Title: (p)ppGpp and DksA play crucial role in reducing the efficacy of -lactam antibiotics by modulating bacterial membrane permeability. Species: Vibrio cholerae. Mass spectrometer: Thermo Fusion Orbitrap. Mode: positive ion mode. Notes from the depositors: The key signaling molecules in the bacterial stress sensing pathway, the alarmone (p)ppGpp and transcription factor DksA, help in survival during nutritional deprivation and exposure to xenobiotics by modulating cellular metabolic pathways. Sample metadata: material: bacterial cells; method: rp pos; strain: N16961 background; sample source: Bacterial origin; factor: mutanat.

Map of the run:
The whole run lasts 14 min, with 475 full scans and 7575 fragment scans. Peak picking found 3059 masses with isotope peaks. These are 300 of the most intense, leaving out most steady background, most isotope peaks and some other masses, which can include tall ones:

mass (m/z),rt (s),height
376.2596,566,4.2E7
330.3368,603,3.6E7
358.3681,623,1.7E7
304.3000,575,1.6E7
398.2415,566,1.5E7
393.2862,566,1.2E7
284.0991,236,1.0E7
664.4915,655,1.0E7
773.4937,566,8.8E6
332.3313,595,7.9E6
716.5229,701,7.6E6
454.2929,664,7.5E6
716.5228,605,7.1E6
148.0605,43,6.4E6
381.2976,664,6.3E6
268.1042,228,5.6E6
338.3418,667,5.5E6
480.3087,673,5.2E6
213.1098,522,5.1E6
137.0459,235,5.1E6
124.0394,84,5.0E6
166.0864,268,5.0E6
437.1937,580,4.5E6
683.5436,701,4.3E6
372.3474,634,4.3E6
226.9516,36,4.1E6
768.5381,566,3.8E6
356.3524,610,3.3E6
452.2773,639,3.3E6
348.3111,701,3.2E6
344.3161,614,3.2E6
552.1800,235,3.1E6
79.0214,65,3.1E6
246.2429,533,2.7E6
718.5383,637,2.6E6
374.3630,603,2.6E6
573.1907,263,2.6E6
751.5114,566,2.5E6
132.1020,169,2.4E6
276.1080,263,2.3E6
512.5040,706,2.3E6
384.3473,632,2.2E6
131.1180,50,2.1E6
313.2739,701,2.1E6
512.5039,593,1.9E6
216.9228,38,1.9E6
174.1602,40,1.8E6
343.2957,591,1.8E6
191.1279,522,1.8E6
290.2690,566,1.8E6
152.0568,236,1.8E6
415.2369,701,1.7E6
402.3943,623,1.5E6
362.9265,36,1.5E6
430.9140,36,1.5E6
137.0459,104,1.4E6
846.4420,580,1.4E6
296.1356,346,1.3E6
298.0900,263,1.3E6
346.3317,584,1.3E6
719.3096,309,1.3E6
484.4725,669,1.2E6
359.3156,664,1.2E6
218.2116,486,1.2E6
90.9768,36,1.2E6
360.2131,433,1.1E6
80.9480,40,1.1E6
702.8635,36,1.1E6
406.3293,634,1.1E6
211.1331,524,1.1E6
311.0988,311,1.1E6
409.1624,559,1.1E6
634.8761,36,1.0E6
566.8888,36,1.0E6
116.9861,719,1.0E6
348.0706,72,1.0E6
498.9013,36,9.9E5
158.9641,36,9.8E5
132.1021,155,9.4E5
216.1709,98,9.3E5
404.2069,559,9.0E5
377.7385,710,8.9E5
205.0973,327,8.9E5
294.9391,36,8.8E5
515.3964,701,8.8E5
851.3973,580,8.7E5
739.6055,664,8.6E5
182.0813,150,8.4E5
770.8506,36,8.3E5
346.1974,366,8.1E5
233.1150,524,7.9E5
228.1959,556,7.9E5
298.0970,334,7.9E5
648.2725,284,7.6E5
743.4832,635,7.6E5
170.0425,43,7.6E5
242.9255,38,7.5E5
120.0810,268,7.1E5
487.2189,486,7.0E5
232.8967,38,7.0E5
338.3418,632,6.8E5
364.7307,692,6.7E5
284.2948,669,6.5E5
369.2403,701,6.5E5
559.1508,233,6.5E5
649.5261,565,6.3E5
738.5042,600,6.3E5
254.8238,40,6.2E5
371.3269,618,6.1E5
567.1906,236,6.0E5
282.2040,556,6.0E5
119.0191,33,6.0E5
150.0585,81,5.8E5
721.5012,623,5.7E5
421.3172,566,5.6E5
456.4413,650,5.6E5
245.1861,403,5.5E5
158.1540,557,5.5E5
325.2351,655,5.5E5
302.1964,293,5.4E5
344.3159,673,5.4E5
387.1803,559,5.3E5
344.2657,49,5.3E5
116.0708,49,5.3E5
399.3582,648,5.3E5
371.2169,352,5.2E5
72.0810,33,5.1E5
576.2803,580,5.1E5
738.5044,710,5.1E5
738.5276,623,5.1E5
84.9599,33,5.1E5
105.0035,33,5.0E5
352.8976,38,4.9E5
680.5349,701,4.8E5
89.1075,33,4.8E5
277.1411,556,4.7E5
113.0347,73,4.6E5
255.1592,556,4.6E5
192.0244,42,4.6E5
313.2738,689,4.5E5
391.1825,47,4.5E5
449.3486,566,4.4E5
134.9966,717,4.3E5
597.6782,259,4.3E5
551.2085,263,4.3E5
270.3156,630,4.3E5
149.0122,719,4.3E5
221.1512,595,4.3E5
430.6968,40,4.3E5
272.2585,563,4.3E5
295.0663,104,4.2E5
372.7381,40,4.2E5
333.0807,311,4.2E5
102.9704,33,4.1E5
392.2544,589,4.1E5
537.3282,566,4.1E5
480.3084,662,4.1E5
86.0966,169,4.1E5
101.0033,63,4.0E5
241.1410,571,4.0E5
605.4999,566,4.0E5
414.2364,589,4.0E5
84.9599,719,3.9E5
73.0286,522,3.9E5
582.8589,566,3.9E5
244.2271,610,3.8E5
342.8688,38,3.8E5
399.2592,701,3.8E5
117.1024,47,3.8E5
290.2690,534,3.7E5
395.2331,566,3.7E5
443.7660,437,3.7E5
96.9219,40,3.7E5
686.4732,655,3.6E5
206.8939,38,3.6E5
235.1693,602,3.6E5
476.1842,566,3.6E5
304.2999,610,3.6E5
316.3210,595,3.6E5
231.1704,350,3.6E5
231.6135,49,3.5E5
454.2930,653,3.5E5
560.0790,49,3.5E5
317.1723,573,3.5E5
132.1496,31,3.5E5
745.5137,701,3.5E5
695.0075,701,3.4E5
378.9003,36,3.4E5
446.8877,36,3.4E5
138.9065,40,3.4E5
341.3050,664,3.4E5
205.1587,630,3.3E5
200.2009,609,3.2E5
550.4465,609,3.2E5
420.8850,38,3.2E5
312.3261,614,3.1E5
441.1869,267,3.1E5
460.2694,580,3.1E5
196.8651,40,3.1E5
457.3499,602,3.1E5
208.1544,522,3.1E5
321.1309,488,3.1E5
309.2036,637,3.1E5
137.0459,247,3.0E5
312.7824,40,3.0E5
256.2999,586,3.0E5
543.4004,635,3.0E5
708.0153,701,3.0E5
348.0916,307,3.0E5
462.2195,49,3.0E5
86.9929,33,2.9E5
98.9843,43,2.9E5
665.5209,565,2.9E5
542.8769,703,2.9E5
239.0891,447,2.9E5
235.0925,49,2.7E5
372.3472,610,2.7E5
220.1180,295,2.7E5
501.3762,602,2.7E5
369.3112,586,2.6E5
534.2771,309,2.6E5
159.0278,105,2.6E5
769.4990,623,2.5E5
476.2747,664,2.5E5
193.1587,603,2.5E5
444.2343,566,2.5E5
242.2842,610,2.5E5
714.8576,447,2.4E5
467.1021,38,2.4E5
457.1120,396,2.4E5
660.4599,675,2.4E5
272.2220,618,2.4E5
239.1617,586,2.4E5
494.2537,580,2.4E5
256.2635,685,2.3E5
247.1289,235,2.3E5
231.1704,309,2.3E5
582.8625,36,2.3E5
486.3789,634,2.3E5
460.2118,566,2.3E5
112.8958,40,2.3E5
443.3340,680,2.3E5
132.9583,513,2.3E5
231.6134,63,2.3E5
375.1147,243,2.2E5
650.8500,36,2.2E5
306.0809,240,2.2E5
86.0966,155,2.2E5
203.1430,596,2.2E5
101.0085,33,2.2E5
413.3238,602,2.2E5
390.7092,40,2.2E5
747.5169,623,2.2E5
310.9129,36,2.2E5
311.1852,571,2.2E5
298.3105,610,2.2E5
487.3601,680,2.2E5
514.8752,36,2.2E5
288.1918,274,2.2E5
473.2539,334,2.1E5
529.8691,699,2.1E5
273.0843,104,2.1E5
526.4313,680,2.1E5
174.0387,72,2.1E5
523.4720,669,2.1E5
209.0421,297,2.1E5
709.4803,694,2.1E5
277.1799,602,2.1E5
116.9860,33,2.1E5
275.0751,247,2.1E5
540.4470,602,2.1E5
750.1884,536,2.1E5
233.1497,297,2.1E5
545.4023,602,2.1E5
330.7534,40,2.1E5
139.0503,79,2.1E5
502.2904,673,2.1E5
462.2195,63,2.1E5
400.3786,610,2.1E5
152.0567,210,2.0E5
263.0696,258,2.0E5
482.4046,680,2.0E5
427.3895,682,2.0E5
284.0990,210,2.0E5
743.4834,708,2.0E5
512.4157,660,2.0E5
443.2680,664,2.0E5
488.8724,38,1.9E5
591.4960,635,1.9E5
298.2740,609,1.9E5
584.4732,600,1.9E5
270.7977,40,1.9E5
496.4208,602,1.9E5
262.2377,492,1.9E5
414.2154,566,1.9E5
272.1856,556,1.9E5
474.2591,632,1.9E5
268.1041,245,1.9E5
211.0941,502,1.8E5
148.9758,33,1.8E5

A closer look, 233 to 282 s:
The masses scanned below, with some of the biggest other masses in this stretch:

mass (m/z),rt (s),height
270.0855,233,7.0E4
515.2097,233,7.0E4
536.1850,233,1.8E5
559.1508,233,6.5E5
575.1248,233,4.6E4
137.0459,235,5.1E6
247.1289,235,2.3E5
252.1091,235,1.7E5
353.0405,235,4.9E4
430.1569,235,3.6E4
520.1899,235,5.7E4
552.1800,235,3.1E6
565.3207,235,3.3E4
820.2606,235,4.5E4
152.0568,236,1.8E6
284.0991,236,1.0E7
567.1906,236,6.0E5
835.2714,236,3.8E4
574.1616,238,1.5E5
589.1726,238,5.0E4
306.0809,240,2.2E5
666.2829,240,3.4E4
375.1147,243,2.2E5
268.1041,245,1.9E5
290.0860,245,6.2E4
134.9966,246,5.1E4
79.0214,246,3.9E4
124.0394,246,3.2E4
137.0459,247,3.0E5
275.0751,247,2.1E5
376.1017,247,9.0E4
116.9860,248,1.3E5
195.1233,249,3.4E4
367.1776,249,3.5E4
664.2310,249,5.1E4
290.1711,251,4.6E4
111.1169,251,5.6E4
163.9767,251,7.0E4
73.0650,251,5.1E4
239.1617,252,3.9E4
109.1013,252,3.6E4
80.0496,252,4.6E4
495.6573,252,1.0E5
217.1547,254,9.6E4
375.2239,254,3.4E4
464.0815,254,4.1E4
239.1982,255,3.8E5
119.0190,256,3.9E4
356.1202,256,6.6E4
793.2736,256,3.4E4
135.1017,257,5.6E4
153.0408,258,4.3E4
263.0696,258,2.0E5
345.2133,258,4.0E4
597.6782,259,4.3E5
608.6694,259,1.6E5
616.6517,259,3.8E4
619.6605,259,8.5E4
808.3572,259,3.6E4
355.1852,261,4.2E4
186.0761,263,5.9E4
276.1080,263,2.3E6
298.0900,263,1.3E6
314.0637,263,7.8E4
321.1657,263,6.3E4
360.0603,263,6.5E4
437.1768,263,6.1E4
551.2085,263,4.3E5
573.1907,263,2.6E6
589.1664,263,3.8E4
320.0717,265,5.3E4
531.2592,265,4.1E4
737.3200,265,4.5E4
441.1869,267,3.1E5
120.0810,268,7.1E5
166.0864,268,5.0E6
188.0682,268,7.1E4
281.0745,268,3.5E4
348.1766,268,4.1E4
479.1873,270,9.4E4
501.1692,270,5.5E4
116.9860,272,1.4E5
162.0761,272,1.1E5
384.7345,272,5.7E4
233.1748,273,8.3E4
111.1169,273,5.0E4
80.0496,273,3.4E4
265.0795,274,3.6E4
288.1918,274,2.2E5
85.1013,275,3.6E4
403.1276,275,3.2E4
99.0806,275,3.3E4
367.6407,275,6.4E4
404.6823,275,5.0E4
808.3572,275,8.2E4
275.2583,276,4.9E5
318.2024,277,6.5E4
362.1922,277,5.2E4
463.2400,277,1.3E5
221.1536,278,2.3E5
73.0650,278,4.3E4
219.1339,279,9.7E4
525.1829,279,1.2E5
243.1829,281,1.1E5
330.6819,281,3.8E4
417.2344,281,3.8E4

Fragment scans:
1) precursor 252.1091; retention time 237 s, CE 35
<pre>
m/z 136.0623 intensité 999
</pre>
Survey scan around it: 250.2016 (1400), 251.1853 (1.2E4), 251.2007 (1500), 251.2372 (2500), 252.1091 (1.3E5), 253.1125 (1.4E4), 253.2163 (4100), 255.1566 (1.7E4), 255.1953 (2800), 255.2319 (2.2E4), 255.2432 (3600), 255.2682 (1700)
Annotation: Putatively Deoxyadenosine (C10H13N5O3, [M+H]+): Nc1ncnc2c1ncn2C1CC(O)C(CO)O1 Ambiguous: 5'-deoxyadenosine (CC1OC(n2cnc3c(N)ncnc32)C(O)C1O) fits too.
Annotated peaks:
- 136.0623 C5H6N5+ (C5H8O3 lost)

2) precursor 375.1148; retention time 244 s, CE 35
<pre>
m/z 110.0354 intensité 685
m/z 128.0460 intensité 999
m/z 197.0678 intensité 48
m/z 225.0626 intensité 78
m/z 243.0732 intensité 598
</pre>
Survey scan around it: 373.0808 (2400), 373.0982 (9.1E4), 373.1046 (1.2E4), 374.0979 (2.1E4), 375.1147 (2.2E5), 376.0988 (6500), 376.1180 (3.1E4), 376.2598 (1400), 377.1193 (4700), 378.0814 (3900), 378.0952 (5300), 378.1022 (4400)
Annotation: [M+H]+ of C13H18N4O9, probably Nc1c(C(=O)NC(CC(=O)O)C(=O)O)ncn1C1OC(CO)C(O)C1O. (p = 0.74).
Annotated peaks:
- 110.0354 C4H4N3O+
- 128.0460 C4H6N3O2+
- 197.0678 C7H9N4O3+ (C6H10O6 lost)
- 225.0626 C8H9N4O4+ (C5H10O5 lost)
- 243.0732 C8H11N4O5+ (*n1cnc(C(=O)NC(CC(=O)O)C(=O)O)c1N)
Possible structures for C13H18N4O9 [M+H]+ (probability):
- Nc1c(C(=O)NC(CC(=O)O)C(=O)O)ncn1C1OC(CO)C(O)C1O: 0.74
- not listed: 0.26

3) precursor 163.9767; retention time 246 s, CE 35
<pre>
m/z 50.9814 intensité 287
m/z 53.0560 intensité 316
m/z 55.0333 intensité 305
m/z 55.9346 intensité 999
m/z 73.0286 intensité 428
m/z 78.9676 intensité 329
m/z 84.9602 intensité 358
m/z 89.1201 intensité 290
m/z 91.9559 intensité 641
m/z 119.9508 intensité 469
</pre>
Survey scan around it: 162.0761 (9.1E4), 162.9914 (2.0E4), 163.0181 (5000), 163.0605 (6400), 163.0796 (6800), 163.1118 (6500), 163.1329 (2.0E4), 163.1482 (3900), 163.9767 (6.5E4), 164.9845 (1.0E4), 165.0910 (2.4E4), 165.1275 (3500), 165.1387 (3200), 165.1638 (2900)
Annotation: Reads as inorganic or metal-containing ion. This scan alone may not settle the call. (p = 0.78)

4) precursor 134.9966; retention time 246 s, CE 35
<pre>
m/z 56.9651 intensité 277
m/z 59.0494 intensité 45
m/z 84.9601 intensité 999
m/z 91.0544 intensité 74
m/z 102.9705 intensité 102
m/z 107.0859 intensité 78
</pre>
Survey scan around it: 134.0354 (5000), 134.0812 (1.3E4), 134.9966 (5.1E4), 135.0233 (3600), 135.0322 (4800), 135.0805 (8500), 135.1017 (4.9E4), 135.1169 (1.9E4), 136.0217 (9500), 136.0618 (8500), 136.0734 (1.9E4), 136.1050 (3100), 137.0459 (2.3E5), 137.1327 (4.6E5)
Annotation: Reads as inorganic or metal-containing ion. (p = 0.80) The spectrum may be mixed.

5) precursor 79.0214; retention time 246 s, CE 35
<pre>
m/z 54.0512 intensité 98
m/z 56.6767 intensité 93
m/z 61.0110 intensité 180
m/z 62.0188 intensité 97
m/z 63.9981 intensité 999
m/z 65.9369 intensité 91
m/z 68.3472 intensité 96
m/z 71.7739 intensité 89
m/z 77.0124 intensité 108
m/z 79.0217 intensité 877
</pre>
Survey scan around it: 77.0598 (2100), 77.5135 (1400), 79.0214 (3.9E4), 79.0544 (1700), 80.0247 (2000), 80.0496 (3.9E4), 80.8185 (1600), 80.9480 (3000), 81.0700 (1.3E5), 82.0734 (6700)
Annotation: [M+H]+ of C2H6OS, probably Dimethyl sulfoxide, C[S+](C)[O-]. This scan alone may not settle the call. (p = 0.84).
Annotated peaks:
- 61.0110 C2H5S+ (H2O lost)
- 79.0217 precursor
Possible structures for C2H6OS [M+H]+ (probability):
- Dimethyl sulfoxide, C[S+](C)[O-]: 0.84
- not listed: 0.16

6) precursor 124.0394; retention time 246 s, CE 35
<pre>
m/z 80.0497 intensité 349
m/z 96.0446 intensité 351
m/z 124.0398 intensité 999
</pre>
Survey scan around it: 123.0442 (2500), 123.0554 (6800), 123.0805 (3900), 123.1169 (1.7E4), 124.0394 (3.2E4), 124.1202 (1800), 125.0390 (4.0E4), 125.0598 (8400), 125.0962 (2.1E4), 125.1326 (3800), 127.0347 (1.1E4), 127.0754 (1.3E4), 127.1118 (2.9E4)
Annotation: Tentatively nicotinic acid, O=C(O)c1cccnc1 or a related isomer (C6H5NO2, [M+H]+). (p = 0.53).
Annotated peaks:
- 80.0497 C5H6N+ (CO2 lost)
- 96.0446 C5H6NO+ (CO lost)
- 124.0398 precursor
Possible structures for C6H5NO2 [M+H]+ (probability):
- nicotinic acid, O=C(O)c1cccnc1: 0.38
- Isonicotinic acid, O=C(O)c1ccncc1: 0.10
- not listed: 0.52

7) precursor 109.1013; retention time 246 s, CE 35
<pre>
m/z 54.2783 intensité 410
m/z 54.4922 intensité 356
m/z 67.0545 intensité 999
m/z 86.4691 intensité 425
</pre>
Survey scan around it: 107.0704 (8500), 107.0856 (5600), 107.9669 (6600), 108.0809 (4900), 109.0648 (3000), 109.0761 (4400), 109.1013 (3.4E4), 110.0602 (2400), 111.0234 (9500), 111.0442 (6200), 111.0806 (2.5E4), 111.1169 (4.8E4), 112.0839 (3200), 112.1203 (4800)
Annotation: The ion is C8H13+. This scan alone may not settle the call. Much of the strong signal is not assigned to this ion.

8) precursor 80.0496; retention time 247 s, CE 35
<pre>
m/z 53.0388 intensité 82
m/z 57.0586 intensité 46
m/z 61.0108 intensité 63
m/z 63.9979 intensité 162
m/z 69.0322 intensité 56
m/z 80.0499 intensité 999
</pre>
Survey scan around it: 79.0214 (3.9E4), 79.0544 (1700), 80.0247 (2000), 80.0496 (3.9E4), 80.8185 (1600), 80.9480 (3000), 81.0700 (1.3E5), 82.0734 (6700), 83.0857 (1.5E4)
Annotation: Best ion formula, uncertain: C5H6N+. May be an in-source fragment.

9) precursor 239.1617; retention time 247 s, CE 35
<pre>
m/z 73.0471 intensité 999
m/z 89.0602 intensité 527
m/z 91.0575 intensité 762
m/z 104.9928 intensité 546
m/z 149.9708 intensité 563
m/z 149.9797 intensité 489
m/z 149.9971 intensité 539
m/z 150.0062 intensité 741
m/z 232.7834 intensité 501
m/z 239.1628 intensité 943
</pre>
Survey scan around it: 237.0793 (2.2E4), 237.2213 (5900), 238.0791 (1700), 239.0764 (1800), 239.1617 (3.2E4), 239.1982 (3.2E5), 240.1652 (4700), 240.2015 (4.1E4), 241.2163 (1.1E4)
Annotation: Reads as siloxane background ion. This scan alone may not settle the call. (p = 0.93) The spectrum may be mixed.

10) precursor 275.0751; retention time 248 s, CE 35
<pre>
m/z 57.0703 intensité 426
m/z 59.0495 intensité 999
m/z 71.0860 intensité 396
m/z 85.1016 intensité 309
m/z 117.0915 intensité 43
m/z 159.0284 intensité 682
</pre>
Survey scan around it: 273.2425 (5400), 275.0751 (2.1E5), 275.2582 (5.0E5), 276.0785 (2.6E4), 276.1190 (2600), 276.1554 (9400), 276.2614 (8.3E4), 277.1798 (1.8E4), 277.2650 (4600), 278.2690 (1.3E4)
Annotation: Tentatively Deoxyinosine, O=c1[nH]cnc2c1ncn2C1CC(O)C(CO)O1 or a related isomer (C10H12N4O4, [M+Na]+). (p = 0.54) The spectrum may be mixed.
Annotated peaks:
- 57.0703 C4H9+
- 59.0495 C3H7O+
- 159.0284 C5H4N4NaO+ (C5H8O3 lost)
Possible structures for C10H12N4O4 [M+Na]+ (probability):
- Deoxyinosine, O=c1[nH]cnc2c1ncn2C1CC(O)C(CO)O1: 0.38
- not listed: 0.62

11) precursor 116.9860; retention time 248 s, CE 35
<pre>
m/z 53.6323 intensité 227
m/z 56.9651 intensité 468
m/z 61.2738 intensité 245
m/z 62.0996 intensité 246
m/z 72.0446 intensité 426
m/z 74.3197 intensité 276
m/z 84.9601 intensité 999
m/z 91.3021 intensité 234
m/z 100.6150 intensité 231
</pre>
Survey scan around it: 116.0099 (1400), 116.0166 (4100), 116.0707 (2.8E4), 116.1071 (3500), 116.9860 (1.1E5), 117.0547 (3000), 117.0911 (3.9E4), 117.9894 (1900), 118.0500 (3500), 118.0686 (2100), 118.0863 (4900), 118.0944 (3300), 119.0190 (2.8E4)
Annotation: Reads as inorganic or metal-containing ion. This scan alone may not settle the call. (p = 0.78)

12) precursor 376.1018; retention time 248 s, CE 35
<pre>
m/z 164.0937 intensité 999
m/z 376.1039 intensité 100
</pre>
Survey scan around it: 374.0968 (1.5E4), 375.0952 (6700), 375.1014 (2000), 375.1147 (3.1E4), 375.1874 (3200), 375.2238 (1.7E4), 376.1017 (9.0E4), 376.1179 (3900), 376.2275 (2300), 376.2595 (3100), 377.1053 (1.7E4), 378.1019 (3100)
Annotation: Ion C12H19N5O7P+, likely [M+H]+ of C12H18N5O7P; structure open. (p = 0.73).
Annotated peaks:
- 164.0937 C7H10N5+
- 376.1039 precursor
Possible structures for C12H18N5O7P [M+H]+ (probability):
- CCNc1ncnc2c1ncn2C1OC(COP(=O)(O)O)C(O)C1O (in silico): 0.08
- N(6),N(6)-dimethyl-AMP, CN(C)c1ncnc2c1ncn2C1OC(COP(=O)(O)O)C(O)C1O: 0.07
- not listed: 0.85

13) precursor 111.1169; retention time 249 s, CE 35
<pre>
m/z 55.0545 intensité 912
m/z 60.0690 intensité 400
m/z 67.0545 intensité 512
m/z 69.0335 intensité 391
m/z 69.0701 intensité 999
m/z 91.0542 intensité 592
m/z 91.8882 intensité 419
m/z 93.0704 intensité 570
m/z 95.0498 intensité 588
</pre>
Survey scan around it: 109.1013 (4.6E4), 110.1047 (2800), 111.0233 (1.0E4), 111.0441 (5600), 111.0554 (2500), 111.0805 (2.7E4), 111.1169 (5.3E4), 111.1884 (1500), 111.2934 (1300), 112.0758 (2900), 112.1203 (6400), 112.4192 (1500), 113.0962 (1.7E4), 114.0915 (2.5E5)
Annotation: The ion is C8H15+.

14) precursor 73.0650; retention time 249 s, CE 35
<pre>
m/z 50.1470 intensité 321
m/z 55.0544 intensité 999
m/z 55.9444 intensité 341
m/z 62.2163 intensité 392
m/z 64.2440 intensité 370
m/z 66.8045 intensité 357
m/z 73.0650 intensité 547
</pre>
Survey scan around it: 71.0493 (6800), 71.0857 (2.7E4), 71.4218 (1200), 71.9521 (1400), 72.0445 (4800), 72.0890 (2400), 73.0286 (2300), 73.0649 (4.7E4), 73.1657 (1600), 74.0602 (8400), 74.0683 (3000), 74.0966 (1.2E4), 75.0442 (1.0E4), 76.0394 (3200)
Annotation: The ion is C4H9O+. Much of the strong signal is not assigned to this ion.

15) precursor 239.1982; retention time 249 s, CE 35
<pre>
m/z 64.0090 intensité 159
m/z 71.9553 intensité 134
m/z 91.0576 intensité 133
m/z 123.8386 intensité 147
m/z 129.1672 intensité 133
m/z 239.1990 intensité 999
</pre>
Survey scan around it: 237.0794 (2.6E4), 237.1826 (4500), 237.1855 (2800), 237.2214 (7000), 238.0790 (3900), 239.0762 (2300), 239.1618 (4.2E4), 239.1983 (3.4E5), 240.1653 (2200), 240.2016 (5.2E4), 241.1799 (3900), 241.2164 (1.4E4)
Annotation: The ion is C13H28NaO2+. Another ion of the same compound would help confirm this.

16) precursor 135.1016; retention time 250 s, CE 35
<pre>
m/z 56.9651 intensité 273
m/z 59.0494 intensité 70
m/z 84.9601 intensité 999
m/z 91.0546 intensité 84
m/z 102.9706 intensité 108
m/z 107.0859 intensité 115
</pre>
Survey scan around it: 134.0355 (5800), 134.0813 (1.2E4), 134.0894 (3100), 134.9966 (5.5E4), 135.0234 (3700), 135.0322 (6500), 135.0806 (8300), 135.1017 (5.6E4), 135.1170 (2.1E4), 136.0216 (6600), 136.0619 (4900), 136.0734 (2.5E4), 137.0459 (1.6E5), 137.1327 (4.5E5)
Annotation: Best ion formula, uncertain: C6H15O3+. Much of the strong signal is not assigned to this ion. The spectrum may be mixed.

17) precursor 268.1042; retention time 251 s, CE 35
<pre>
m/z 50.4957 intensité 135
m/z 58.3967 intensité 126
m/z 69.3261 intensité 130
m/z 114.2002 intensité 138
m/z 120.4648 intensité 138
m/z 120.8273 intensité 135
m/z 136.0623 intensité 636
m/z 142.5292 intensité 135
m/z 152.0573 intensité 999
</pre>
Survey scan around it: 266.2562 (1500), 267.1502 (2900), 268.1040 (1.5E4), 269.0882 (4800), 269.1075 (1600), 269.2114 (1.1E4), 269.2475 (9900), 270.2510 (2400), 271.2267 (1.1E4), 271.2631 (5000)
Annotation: [M+H]+ of C10H13N5O4; probably Adenosine, Nc1ncnc2c1ncn2C1OC(CO)C(O)C1O or a near isomer. (p = 0.83).
Annotated peaks:
- 136.0623 C5H6N5+ (C5H8O4 lost)
- 152.0573 C5H6N5O+ (C5H8O3 lost)
Possible structures for C10H13N5O4 [M+H]+ (probability):
- Adenosine, Nc1ncnc2c1ncn2C1OC(CO)C(O)C1O: 0.41
- not listed: 0.59

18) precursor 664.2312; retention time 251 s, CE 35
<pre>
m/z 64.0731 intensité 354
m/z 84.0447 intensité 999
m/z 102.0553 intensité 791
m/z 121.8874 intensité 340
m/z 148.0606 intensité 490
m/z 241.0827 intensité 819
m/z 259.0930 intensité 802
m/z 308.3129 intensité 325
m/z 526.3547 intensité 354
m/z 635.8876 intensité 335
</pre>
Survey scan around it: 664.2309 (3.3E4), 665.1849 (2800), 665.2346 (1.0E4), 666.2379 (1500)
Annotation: Ion C25H38N5O16+, likely [M+H]+ of C25H37N5O16; structure open. (p = 0.71).
Annotated peaks:
- 84.0447 C4H6NO+
- 102.0553 C4H8NO2+
- 148.0606 C5H10NO4+
- 241.0827 C10H13N2O5+
- 259.0930 C10H15N2O6+
Possible structures for C25H37N5O16 [M+H]+ (probability):
- gamma-Glu-gamma-Glu-gamma-Glu-gamma-Glu-Glu, NC(CCC(=O)NC(CCC(=O)NC(CCC(=O)NC(CCC(=O)NC(CCC(=O)O)C(=O)O)C(=O)O)C(=O)O)C(=O)O)C(=O)O: 0.09
- NC(CCC(=O)O)C(=O)NC(CCC(=O)NC(CCC(=O)NC(CCC(=O)NC(CCC(=O)O)C(=O)O)C(=O)O)C(=O)O)C(=O)O: 0.05
- NC(CCC(=O)O)C(=O)NC(CCC(=O)O)C(=O)NC(CCC(=O)O)C(=O)NC(CCC(=O)O)C(=O)NC(CCC(=O)O)C(=O)O (in silico): 0.05
- NC(CCC(=O)NC(CCC(=O)O)C(=O)NC(CCC(=O)O)C(=O)NC(CCC(=O)O)C(=O)NC(CCC(=O)O)C(=O)O)C(=O)O (in silico): 0.05
- NC(CCC(=O)NC(CCC(=O)O)C(=O)NC(CCC(=O)NC(CCC(=O)NC(CCC(=O)O)C(=O)O)C(=O)O)C(=O)O)C(=O)O: 0.04
- not listed: 0.72

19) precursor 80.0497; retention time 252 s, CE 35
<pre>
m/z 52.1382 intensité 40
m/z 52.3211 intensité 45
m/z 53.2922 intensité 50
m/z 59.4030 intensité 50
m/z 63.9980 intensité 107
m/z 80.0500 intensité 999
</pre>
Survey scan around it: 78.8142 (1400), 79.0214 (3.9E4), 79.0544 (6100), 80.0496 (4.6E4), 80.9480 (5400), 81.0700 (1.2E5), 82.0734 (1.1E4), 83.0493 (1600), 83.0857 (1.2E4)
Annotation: The ion is C5H6N+. This scan alone may not settle the call.

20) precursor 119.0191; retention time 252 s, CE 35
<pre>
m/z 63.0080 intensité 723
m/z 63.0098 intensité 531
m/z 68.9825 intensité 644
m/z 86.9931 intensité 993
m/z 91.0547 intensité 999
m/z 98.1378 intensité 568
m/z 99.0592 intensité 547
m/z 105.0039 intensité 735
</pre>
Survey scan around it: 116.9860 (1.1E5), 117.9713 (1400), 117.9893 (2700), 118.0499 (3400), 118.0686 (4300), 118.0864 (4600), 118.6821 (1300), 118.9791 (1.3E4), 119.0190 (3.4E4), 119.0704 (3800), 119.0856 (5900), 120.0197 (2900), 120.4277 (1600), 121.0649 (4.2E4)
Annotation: Probably not a sample metabolite as such: magnesium adduct ion, MgC2H7O4+. This scan alone may not settle the call. (p = 0.73)

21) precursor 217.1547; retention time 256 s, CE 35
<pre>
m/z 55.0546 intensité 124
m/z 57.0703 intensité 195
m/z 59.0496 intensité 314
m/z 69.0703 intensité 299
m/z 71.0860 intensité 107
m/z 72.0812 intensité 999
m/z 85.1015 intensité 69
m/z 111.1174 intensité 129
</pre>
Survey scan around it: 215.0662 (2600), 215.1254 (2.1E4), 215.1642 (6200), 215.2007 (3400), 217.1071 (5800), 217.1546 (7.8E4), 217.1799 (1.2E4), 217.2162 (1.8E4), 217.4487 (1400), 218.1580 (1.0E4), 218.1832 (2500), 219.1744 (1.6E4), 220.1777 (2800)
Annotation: The ion is C10H21N2O3+. (p = 0.97). Likely class: Carboxylic acids and derivatives.
Annotated peaks:
- 55.0546 C4H7+ (C6H14N2O3 lost)
- 57.0703 C4H9+ (C6H12N2O3 lost)
- 59.0496 C3H7O+ (C7H14N2O2 lost)
- 69.0703 C5H9+ (C5H12N2O3 lost)
- 71.0860 C5H11+ (C5H10N2O3 lost)
- 72.0812 C4H10N+ (C6H11NO3 lost)
- 85.1015 C6H13+ (C4H8N2O3 lost)
- 111.1174 C8H15+ (C2H6N2O3 lost)

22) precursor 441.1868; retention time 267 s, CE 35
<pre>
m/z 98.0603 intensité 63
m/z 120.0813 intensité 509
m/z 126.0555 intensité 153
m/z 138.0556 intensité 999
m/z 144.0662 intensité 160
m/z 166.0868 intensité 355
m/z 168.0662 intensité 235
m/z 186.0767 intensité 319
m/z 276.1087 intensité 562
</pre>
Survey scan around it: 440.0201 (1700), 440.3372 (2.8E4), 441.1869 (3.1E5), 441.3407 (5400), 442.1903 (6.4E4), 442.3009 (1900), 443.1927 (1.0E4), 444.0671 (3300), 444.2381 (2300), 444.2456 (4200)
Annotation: Ion C20H29N2O9+, likely [M+H]+ of C20H28N2O9; structure open. (p = 1.00).
Annotated peaks:
- 98.0603 C5H8NO+
- 120.0813 C8H10N+
- 126.0555 C6H8NO2+
- 138.0556 C7H8NO2+
- 144.0662 C6H10NO3+
- 166.0868 C9H12NO2+
- 168.0662 C8H10NO3+
- 186.0767 C8H12NO4+
- 276.1087 C11H18NO7+ (C9H11NO2 lost)

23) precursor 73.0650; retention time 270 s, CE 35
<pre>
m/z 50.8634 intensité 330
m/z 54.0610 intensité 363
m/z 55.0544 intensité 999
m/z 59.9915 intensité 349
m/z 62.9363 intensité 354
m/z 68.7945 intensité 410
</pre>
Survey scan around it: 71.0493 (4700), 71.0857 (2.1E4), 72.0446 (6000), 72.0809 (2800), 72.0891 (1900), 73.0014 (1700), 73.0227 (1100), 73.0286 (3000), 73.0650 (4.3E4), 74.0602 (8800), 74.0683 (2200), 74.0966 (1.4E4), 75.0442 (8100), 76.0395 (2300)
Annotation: The ion is C4H9O+. Much of the strong signal is not assigned to this ion.

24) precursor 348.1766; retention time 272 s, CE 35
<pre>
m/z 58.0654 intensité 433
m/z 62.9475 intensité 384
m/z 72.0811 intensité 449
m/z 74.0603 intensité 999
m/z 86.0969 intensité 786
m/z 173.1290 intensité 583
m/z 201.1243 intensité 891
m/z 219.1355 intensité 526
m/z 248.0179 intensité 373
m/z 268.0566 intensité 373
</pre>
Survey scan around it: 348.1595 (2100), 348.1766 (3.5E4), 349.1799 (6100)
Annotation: Best ion formula, uncertain: C14H26N3O7+. (p = 0.86).
Annotated peaks:
- 58.0654 C3H8N+
- 72.0811 C4H10N+
- 74.0603 C3H8NO+
- 86.0969 C5H12N+
- 173.1290 C8H17N2O2+ (C6H9NO5 lost)
- 201.1243 C9H17N2O3+ (C5H9NO4 lost)
- 219.1355 C9H19N2O4+ (C5H7NO3 lost)
Possible structures for C14H25N3O7 [M+H]+ (probability):
- Thr-Val-Glu, CC(C)C(NC(=O)C(N)C(C)O)C(=O)NC(CCC(=O)O)C(=O)O: 0.17
- Ser-Leu-Glu, CC(C)CC(NC(=O)C(N)CO)C(=O)NC(CCC(=O)O)C(=O)O: 0.07
- not listed: 0.76

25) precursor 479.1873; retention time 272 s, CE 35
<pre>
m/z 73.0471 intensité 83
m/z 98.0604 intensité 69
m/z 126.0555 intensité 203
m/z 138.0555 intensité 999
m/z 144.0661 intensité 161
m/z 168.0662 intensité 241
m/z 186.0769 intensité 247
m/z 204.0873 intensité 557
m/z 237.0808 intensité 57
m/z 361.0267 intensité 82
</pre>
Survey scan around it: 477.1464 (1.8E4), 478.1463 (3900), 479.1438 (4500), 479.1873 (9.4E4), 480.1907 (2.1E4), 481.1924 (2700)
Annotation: [M+H-H2O]+ of C19H32N2O13; probably (NAG)(NAM)-None, CC(=O)NC1C(OC2C(CO)OC(O)C(NC(C)=O)C2OC(C)C(=O)O)OC(CO)C(O)C1O or a near isomer. (p = 0.81).
Annotated peaks:
- 98.0604 C5H8NO+
- 126.0555 C6H8NO2+
- 138.0555 C7H8NO2+
- 144.0661 C6H10NO3+
- 168.0662 C8H10NO3+
- 186.0769 C8H12NO4+
- 204.0873 C8H14NO5+
Possible structures (probability):
- (NAG)(NAM)-None, CC(=O)NC1C(OC2C(CO)OC(O)C(NC(C)=O)C2OC(C)C(=O)O)OC(CO)C(O)C1O as [M+H-H2O]+: 0.48
- (NAG)(anNAM)-None, CC(=O)NC1C(OC2C3COC(O3)C(NC(C)=O)C2OC(C)C(=O)O)OC(CO)C(O)C1O as [M+H]+: 0.07
- beta-MurNAc-(1->4)-GlcpNAc, CC(=O)NC1C(O)OC(CO)C(OC2OC(CO)C(O)C(OC(C)C(=O)O)C2NC(C)=O)C1O as [M+H-H2O]+: 0.07
- CC(=O)NC1C(OC(=O)C(C)OC2C(O)C(CO)OC(O)C2NC(C)=O)OC(CO)C(O)C1O as [M+H-H2O]+: 0.03
- not listed: 0.35

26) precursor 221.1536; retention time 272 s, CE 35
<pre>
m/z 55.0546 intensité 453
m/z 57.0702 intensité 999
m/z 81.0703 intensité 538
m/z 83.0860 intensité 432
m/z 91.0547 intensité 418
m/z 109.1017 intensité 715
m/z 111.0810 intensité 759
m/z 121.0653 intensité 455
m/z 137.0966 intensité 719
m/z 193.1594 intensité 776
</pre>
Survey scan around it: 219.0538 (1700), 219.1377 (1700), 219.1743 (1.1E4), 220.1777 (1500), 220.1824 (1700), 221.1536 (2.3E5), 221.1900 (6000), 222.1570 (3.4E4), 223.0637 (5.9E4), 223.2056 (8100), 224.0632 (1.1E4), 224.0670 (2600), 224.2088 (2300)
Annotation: The ion is C14H21O2+. (p = 1.00).
Annotated peaks:
- 55.0546 C4H7+ (C10H14O2 lost)
- 57.0702 C4H9+ (C10H12O2 lost)
- 81.0703 C6H9+ (C8H12O2 lost)
- 83.0860 C6H11+ (C8H10O2 lost)
- 91.0547 C7H7+ (C7H14O2 lost)
- 109.1017 C8H13+ (C6H8O2 lost)
- 111.0810 C7H11O+ (C7H10O lost)
- 121.0653 C8H9O+ (C6H12O lost)
- 137.0966 C9H13O+ (C5H8O lost)
- 193.1594 C13H21O+ (CO lost)

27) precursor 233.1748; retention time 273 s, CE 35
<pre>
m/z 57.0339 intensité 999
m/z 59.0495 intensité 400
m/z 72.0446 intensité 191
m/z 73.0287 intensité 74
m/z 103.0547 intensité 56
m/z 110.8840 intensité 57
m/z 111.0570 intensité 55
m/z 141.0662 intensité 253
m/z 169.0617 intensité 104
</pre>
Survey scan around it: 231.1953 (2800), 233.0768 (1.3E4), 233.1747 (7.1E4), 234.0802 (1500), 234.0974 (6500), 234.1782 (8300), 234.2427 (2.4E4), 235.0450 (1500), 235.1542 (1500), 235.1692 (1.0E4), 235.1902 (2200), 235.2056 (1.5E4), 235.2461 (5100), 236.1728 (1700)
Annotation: The ion is C12H25O4+. (p = 0.92).
Annotated peaks:
- 57.0339 C3H5O+ (C9H20O3 lost)
- 59.0495 C3H7O+ (C9H18O3 lost)
- 73.0287 C3H5O2+ (C9H20O2 lost)
- 103.0547 C8H7+

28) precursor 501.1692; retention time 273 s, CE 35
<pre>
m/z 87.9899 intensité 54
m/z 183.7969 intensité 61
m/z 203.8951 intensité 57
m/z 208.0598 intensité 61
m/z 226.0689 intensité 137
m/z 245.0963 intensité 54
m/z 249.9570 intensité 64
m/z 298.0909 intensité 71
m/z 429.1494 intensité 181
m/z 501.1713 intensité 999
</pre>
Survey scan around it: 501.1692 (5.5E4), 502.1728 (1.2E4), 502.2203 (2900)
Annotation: Tentatively (NAG)(anNAM)-None, CC(=O)NC1C(OC2C3COC(O3)C(NC(C)=O)C2OC(C)C(=O)O)OC(CO)C(O)C1O or a related isomer (C19H30N2O12, [M+Na]+). This scan alone may not settle the call. (p = 0.66).
Annotated peaks:
- 208.0598 C8H11NNaO4+
- 226.0689 C8H13NNaO5+
- 245.0963 C18H13O+
- 298.0909 C11H17NNaO7+
- 429.1494 C16H26N2NaO10+ (C3H4O2 lost)
- 501.1713 precursor
Possible structures for C19H30N2O12 [M+Na]+ (probability):
- (NAG)(anNAM)-None, CC(=O)NC1C(OC2C3COC(O3)C(NC(C)=O)C2OC(C)C(=O)O)OC(CO)C(O)C1O: 0.28
- not listed: 0.72

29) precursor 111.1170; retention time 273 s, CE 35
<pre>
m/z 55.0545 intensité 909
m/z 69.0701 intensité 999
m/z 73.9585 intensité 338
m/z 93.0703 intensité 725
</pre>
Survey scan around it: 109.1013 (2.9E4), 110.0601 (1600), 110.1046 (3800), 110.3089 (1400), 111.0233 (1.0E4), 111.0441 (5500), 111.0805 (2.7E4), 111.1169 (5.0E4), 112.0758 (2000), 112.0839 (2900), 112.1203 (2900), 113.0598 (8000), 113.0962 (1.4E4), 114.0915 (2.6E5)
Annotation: The ion is C8H15+. (p = 1.00).
Annotated peaks:
- 55.0545 C4H7+ (C4H8 lost)
- 69.0701 C5H9+ (C3H6 lost)

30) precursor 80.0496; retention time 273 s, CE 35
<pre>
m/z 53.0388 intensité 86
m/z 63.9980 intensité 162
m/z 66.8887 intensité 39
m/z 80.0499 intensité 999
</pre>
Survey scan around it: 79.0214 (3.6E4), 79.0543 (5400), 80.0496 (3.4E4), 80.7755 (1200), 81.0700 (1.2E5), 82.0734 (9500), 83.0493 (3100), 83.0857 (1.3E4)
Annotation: Best ion formula, uncertain: C5H6N+.

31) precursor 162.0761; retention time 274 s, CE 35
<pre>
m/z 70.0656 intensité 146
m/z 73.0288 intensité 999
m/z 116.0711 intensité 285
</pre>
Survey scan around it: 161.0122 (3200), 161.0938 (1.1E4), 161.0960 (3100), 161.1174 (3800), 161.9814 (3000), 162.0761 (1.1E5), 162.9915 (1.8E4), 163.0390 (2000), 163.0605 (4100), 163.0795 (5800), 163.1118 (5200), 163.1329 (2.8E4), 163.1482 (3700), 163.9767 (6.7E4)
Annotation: The ion is C6H12NO4+. (p = 0.99).
Annotated peaks:
- 70.0656 C4H8N+ (C2H4O4 lost)
- 73.0288 C3H5O2+ (C3H7NO2 lost)
- 116.0711 C5H10NO2+ (CH2O2 lost)

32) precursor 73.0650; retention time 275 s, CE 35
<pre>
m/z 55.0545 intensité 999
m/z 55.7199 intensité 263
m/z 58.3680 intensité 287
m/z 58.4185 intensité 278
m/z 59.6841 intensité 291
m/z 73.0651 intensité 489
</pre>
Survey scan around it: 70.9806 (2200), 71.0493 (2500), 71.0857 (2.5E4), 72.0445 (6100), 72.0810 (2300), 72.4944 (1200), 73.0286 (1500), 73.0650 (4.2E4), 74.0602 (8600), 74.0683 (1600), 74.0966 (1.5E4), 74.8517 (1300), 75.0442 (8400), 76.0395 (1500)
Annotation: The ion is C4H9O+. This scan alone may not settle the call.

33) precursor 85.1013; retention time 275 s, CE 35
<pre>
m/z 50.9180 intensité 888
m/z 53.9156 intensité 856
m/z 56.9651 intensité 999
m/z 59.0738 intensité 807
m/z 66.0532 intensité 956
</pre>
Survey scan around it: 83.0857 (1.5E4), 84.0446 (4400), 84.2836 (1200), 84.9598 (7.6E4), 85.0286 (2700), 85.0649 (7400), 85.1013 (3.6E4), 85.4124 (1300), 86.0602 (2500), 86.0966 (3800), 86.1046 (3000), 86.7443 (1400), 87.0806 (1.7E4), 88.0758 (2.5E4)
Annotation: Best ion formula, uncertain: C6H13+. Much of the strong signal is not assigned to this ion. The spectrum may be mixed.

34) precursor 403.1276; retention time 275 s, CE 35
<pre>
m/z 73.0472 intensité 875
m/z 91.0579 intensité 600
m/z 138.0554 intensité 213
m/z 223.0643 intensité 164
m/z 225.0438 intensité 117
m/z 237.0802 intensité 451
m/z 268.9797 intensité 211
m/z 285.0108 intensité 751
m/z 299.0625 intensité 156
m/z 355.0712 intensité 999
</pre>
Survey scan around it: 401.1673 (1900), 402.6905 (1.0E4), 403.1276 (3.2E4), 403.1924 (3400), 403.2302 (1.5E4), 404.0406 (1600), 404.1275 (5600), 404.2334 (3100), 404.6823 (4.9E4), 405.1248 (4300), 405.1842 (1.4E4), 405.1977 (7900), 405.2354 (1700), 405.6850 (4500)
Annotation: Reads as siloxane background ion. (p = 0.95)

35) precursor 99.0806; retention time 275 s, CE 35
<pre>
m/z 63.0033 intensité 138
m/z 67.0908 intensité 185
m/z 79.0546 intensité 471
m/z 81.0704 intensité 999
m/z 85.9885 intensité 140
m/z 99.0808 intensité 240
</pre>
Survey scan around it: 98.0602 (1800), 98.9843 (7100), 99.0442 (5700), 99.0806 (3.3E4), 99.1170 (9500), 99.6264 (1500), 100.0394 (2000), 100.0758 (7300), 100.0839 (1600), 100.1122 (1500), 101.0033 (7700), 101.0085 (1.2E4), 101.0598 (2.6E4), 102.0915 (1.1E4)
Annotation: The ion is C6H11O+. (p = 1.00).
Annotated peaks:
- 81.0704 C6H9+ (H2O lost)
- 99.0808 precursor
Possible structures for C6H10O [M+H]+ (probability):
- Cyclohexanone, O=C1CCCCC1: 0.33
- 3-methyl-2-oxabicyclo[2.1.1]hexane, CC1OC2CC1C2: 0.04
- 1-methyl-2-methylidenecyclobutan-1-ol, C=C1CCC1(C)O: 0.03
- not listed: 0.60

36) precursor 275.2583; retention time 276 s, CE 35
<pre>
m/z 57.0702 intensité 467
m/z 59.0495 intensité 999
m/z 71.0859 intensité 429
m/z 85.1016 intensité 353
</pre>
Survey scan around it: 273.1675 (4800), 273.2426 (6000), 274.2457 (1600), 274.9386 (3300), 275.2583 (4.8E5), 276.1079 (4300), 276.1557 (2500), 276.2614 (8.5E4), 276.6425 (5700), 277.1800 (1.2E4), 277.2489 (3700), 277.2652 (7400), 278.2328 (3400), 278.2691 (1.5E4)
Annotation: Ion C16H35O3+, likely [M+H]+ of C16H34O3; structure open. (p = 0.99).
Annotated peaks:
- 57.0702 C4H9+
- 59.0495 C3H7O+
- 71.0859 C5H11+
- 85.1016 C6H13+ (C10H22O3 lost)
Possible structures for C16H34O3 [M+H]+ (probability):
- 1-(1-decoxypropan-2-yloxy)propan-2-ol, CCCCCCCCCCOCC(C)OCC(C)O: 0.11
- CC(C)CCCC(C)CCOCC(C)OCC(C)O (in silico): 0.08
- not listed: 0.81

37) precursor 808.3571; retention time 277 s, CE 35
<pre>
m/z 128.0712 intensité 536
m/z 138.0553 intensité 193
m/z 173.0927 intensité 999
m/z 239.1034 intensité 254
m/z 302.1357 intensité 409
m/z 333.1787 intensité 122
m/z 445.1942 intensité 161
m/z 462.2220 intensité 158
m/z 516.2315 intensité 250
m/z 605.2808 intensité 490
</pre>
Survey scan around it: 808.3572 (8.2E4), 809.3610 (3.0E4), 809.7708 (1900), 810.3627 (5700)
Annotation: Tentatively CC(=O)NC1C(O)OC(CO)C(O)C1OC(C)C(=O)NC(C)C(=O)NC(CCC(=O)NC(CCCC(N)C(=O)O)C(=O)NC(C)C(=O)NC(C)C(=O)O)C(=O)O or a related isomer (C32H53N7O17, [M+H]+). (p = 0.60).
Annotated peaks:
- 128.0712 C6H10NO2+
- 138.0553 C7H8NO2+
- 173.0927 C7H13N2O3+
- 239.1034 C11H15N2O4+
- 302.1357 C12H20N3O6+
- 333.1787 C13H25N4O6+
- 462.2220 C18H32N5O9+
- 605.2808 C24H41N6O12+

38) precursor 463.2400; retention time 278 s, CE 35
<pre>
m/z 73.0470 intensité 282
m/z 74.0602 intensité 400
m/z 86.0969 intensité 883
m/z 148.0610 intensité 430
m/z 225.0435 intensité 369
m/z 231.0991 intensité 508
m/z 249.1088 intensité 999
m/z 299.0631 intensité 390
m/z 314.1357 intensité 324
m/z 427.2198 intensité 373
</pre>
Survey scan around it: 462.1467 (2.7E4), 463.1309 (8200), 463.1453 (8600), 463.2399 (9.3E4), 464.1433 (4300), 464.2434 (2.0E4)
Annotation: Ion C19H35N4O9+, likely [M+H]+ of C19H34N4O9; structure open. (p = 0.96).
Annotated peaks:
- 74.0602 C3H8NO+
- 86.0969 C5H12N+
- 148.0610 C5H10NO4+
- 225.0435 C13H7NO3+•
- 231.0991 C9H15N2O5+
- 249.1088 C9H17N2O6+
- 314.1357 C13H20N3O6+ (C6H15NO3 lost)
- 427.2198 C19H31N4O7+ (2 H2O lost)

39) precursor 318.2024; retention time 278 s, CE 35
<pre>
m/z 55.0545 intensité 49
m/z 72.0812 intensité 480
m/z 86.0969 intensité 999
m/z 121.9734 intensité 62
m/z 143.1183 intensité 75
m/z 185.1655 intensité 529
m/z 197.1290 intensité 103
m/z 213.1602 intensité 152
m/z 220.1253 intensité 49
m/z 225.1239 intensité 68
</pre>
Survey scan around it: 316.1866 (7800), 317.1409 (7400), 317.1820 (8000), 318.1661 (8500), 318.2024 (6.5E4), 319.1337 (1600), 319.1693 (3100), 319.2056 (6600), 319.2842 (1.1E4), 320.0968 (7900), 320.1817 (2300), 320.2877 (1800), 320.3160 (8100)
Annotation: Ion C14H28N3O5+, likely [M+H]+ of C14H27N3O5; structure open. (p = 0.98).
Annotated peaks:
- 55.0545 C4H7+
- 72.0812 C4H10N+
- 86.0969 C5H12N+
- 143.1183 C7H15N2O+ (C7H13NO4 lost)
- 185.1655 C10H21N2O+ (C4H7NO4 lost)
- 197.1290 C10H17N2O2+ (C4H11NO3 lost)
- 213.1602 C11H21N2O2+ (C3H7NO3 lost)
- 225.1239 C11H17N2O3+
Possible structures for C14H27N3O5 [M+H]+ (probability):
- Val-Ile-Ser, CCC(C)C(NC(=O)C(N)C(C)C)C(=O)NC(CO)C(=O)O: 0.13
- Val-Leu-Ser, CC(C)CC(NC(=O)C(N)C(C)C)C(=O)NC(CO)C(=O)O: 0.06
- Ile-Val-Ser, CCC(C)C(N)C(=O)NC(C(=O)NC(CO)C(=O)O)C(C)C: 0.06
- Leu-Val-Ser, CC(C)CC(N)C(=O)NC(C(=O)NC(CO)C(=O)O)C(C)C: 0.03
- not listed: 0.72

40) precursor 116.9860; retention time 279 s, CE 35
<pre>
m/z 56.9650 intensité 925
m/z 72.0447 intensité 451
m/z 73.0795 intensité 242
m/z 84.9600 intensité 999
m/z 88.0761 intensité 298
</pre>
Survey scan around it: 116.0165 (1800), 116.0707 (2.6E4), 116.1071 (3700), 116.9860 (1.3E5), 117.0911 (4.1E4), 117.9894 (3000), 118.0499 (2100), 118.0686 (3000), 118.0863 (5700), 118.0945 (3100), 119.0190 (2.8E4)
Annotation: Reads as inorganic or metal-containing ion. (p = 0.80)

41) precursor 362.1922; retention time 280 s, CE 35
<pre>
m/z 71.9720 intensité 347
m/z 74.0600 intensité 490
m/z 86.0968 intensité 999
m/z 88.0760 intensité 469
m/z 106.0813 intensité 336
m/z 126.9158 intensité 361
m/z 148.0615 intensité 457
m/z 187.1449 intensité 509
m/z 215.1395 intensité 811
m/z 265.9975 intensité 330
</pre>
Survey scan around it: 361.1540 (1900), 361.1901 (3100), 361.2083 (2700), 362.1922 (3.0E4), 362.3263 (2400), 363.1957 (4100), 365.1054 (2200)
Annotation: Best ion formula, uncertain: C15H28N3O7+. (p = 0.74).
Annotated peaks:
- 74.0600 C3H8NO+
- 86.0968 C5H12N+
- 88.0760 C4H10NO+
- 148.0615 C5H10NO4+
- 187.1449 C9H19N2O2+ (C6H9NO5 lost)
- 215.1395 C10H19N2O3+ (C5H9NO4 lost)
Possible structures for C15H27N3O7 [M+H]+ (probability):
- Leu-Thr-Glu, CC(C)CC(N)C(=O)NC(C(=O)NC(CCC(=O)O)C(=O)O)C(C)O: 0.08
- Thr-Leu-Glu, CC(C)CC(NC(=O)C(N)C(C)O)C(=O)NC(CCC(=O)O)C(=O)O: 0.07
- Leu-Glu-Thr, CC(C)CC(N)C(=O)NC(CCC(=O)O)C(=O)NC(C(=O)O)C(C)O: 0.06
- Thr-Ile-Glu, CCC(C)C(NC(=O)C(N)C(C)O)C(=O)NC(CCC(=O)O)C(=O)O: 0.04
- CCC(C)C(N)C(=O)NC(CCO)C(=O)NC(CC(=O)O)C(=O)OC (in silico): 0.03
- not listed: 0.72

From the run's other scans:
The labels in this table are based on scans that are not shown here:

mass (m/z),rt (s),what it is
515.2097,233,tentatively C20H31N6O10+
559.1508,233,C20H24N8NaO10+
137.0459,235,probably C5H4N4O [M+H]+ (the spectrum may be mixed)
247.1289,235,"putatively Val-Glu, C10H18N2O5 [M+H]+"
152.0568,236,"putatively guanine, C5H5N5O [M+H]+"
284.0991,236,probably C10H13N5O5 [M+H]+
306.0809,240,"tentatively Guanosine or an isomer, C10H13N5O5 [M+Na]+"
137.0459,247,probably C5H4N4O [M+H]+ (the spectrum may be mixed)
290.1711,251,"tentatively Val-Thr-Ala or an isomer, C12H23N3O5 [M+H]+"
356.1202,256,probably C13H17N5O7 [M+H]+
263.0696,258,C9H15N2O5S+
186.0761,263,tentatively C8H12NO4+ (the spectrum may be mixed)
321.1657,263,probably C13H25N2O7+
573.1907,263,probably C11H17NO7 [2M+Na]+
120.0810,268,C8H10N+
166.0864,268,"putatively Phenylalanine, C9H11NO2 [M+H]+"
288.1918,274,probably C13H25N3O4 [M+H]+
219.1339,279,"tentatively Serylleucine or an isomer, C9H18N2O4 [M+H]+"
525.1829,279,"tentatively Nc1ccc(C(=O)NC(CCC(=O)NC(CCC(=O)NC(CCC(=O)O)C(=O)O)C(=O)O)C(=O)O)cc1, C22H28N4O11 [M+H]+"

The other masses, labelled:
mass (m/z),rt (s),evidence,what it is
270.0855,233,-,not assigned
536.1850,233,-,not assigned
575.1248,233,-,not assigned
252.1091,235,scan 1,"putatively Deoxyadenosine or an isomer, C10H13N5O3 [M+H]+"
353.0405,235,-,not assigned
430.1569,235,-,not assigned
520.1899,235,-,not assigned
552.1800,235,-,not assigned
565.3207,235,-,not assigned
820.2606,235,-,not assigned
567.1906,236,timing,probably [2M+H]+ of the molecule that gives 284.0991 (C10H13N5O5)
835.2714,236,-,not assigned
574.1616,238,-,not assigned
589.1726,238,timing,probably [2M+Na]+ of the molecule that gives 306.0809 (tentatively Guanosine or an isomer)
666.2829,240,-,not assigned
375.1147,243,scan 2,"likely Nc1c(C(=O)NC(CC(=O)O)C(=O)O)ncn1C1OC(CO)C(O)C1O, C13H18N4O9 [M+H]+"
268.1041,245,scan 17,"likely Adenosine or an isomer, C10H13N5O4 [M+H]+"
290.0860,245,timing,probably [M+Na]+ of the molecule that gives 268.1041 (likely Adenosine or an isomer)
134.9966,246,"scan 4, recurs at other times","probably an inorganic or metal-containing ion (perhaps background, or a peak's tail)"
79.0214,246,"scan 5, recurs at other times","likely Dimethyl sulfoxide, C2H6OS [M+H]+, usually a lab contaminant (perhaps background, or a peak's tail)"
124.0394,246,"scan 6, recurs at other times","tentatively nicotinic acid or an isomer, C6H5NO2 [M+H]+ (perhaps background, or a peak's tail)"
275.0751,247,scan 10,"tentatively Deoxyinosine or an isomer, C10H12N4O4 [M+Na]+ (the spectrum may be mixed)"
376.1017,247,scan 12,probably C12H18N5O7P [M+H]+
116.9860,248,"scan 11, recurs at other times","probably an inorganic or metal-containing ion (perhaps background, or a peak's tail)"
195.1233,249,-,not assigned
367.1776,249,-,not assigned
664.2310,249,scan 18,probably C25H37N5O16 [M+H]+
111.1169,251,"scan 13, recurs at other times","probably C8H15+ (perhaps background, or a peak's tail)"
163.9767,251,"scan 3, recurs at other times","probably an inorganic or metal-containing ion (perhaps background, or a peak's tail)"
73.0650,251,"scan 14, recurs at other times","probably C4H9O+ (the spectrum may be mixed) (perhaps background, or a peak's tail)"
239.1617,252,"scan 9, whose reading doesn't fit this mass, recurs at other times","not assigned (perhaps background, or a peak's tail)"
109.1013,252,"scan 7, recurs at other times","probably C8H13+ (the spectrum may be mixed) (perhaps background, or a peak's tail)"
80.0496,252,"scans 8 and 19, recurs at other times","tentatively C5H6N+ (perhaps background, or a peak's tail)"
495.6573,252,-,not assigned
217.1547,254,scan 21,C10H21N2O3+
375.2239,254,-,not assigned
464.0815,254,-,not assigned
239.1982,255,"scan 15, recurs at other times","probably C13H28NaO2+ (perhaps background, or a peak's tail)"
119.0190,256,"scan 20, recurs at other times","probably a magnesium adduct ion (perhaps background, or a peak's tail)"
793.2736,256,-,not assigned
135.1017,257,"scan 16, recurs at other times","tentatively C6H15O3+ (the spectrum may be mixed) (perhaps background, or a peak's tail)"
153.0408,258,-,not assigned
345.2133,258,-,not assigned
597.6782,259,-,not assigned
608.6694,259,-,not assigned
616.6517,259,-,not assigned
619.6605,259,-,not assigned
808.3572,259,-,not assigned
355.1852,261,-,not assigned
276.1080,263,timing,probably [M+H]+ of the molecule that gives 573.1907 (C11H17NO7)
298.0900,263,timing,probably [M+Na]+ of the molecule that gives 573.1907 (C11H17NO7)
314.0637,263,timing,probably [M+K]+ of the molecule that gives 573.1907 (C11H17NO7)
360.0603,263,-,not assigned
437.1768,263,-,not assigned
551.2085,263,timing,probably [2M+H]+ of the molecule that gives 573.1907 (C11H17NO7)
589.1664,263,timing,probably [2M+K]+ of the molecule that gives 573.1907 (C11H17NO7)
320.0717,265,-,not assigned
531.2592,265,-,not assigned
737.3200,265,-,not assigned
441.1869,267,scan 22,probably C20H28N2O9 [M+H]+
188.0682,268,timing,probably [M+Na]+ of the molecule that gives 166.0864 (putatively Phenylalanine)
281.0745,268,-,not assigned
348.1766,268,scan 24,tentatively C14H26N3O7+
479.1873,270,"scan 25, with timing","likely (NAG)(NAM)-None or an isomer, C19H32N2O13 [M+H-H2O]+, though it may just be [M+H]+ of the molecule that gives 501.1692 (tentatively (NAG)(anNAM)-None or an isomer)"
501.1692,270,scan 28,"tentatively (NAG)(anNAM)-None or an isomer, C19H30N2O12 [M+Na]+"
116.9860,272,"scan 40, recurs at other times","probably an inorganic or metal-containing ion (perhaps background, or a peak's tail)"
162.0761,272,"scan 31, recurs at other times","C6H12NO4+ (perhaps background, or a peak's tail)"
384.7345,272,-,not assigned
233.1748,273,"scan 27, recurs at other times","C12H25O4+ (perhaps background, or a peak's tail)"
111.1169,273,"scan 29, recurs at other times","C8H15+ (perhaps background, or a peak's tail)"
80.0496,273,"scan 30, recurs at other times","tentatively C5H6N+ (perhaps background, or a peak's tail)"
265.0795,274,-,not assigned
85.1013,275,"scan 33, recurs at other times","tentatively C6H13+ (the spectrum may be mixed) (perhaps background, or a peak's tail)"
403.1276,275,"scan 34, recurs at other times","probably a siloxane background ion (perhaps background, or a peak's tail)"
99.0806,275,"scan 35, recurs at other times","C6H11O+ (perhaps background, or a peak's tail)"
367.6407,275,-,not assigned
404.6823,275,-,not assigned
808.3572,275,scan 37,"tentatively CC(=O)NC1C(O)OC(CO)C(O)C1OC(C)C(=O)NC(C)C(=O)NC(CCC(=O)NC(CCCC(N)C(=O)O)C(=O)NC(C)C(=O)NC(C)C(=O)O)C(=O)O or an isomer, C32H53N7O17 [M+H]+"
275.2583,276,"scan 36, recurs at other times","probably C16H34O3 [M+H]+ (perhaps background, or a peak's tail)"
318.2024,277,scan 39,probably C14H27N3O5 [M+H]+
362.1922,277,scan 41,tentatively C15H28N3O7+
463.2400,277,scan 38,probably C19H34N4O9 [M+H]+
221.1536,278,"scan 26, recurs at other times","C14H21O2+ (perhaps background, or a peak's tail)"
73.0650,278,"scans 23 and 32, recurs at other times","probably C4H9O+ (the spectrum may be mixed) (perhaps background, or a peak's tail)"
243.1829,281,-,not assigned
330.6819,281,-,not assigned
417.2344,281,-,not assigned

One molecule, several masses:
- At 236 s, 2 masses probably come from one molecule, C10H13N5O5: 284.0991 [M+H]+ and 567.1906 [2M+H]+.
- At 240 s, 2 masses probably come from one molecule, tentatively Guanosine or an isomer (C10H13N5O5): 306.0809 [M+Na]+ and 589.1726 [2M+Na]+.
- At 245 s, 2 masses probably come from one molecule, likely Adenosine or an isomer (C10H13N5O4): 268.1041 [M+H]+ and 290.0860 [M+Na]+.
- At 263 s, 6 masses probably come from one molecule, C11H17NO7: 573.1907 [2M+Na]+, 276.1080 [M+H]+, 298.0900 [M+Na]+, 314.0637 [M+K]+, 551.2085 [2M+H]+ and 589.1664 [2M+K]+.
- At 268 s, 2 masses probably come from one molecule, putatively Phenylalanine (C9H11NO2): 166.0864 [M+H]+ and 188.0682 [M+Na]+.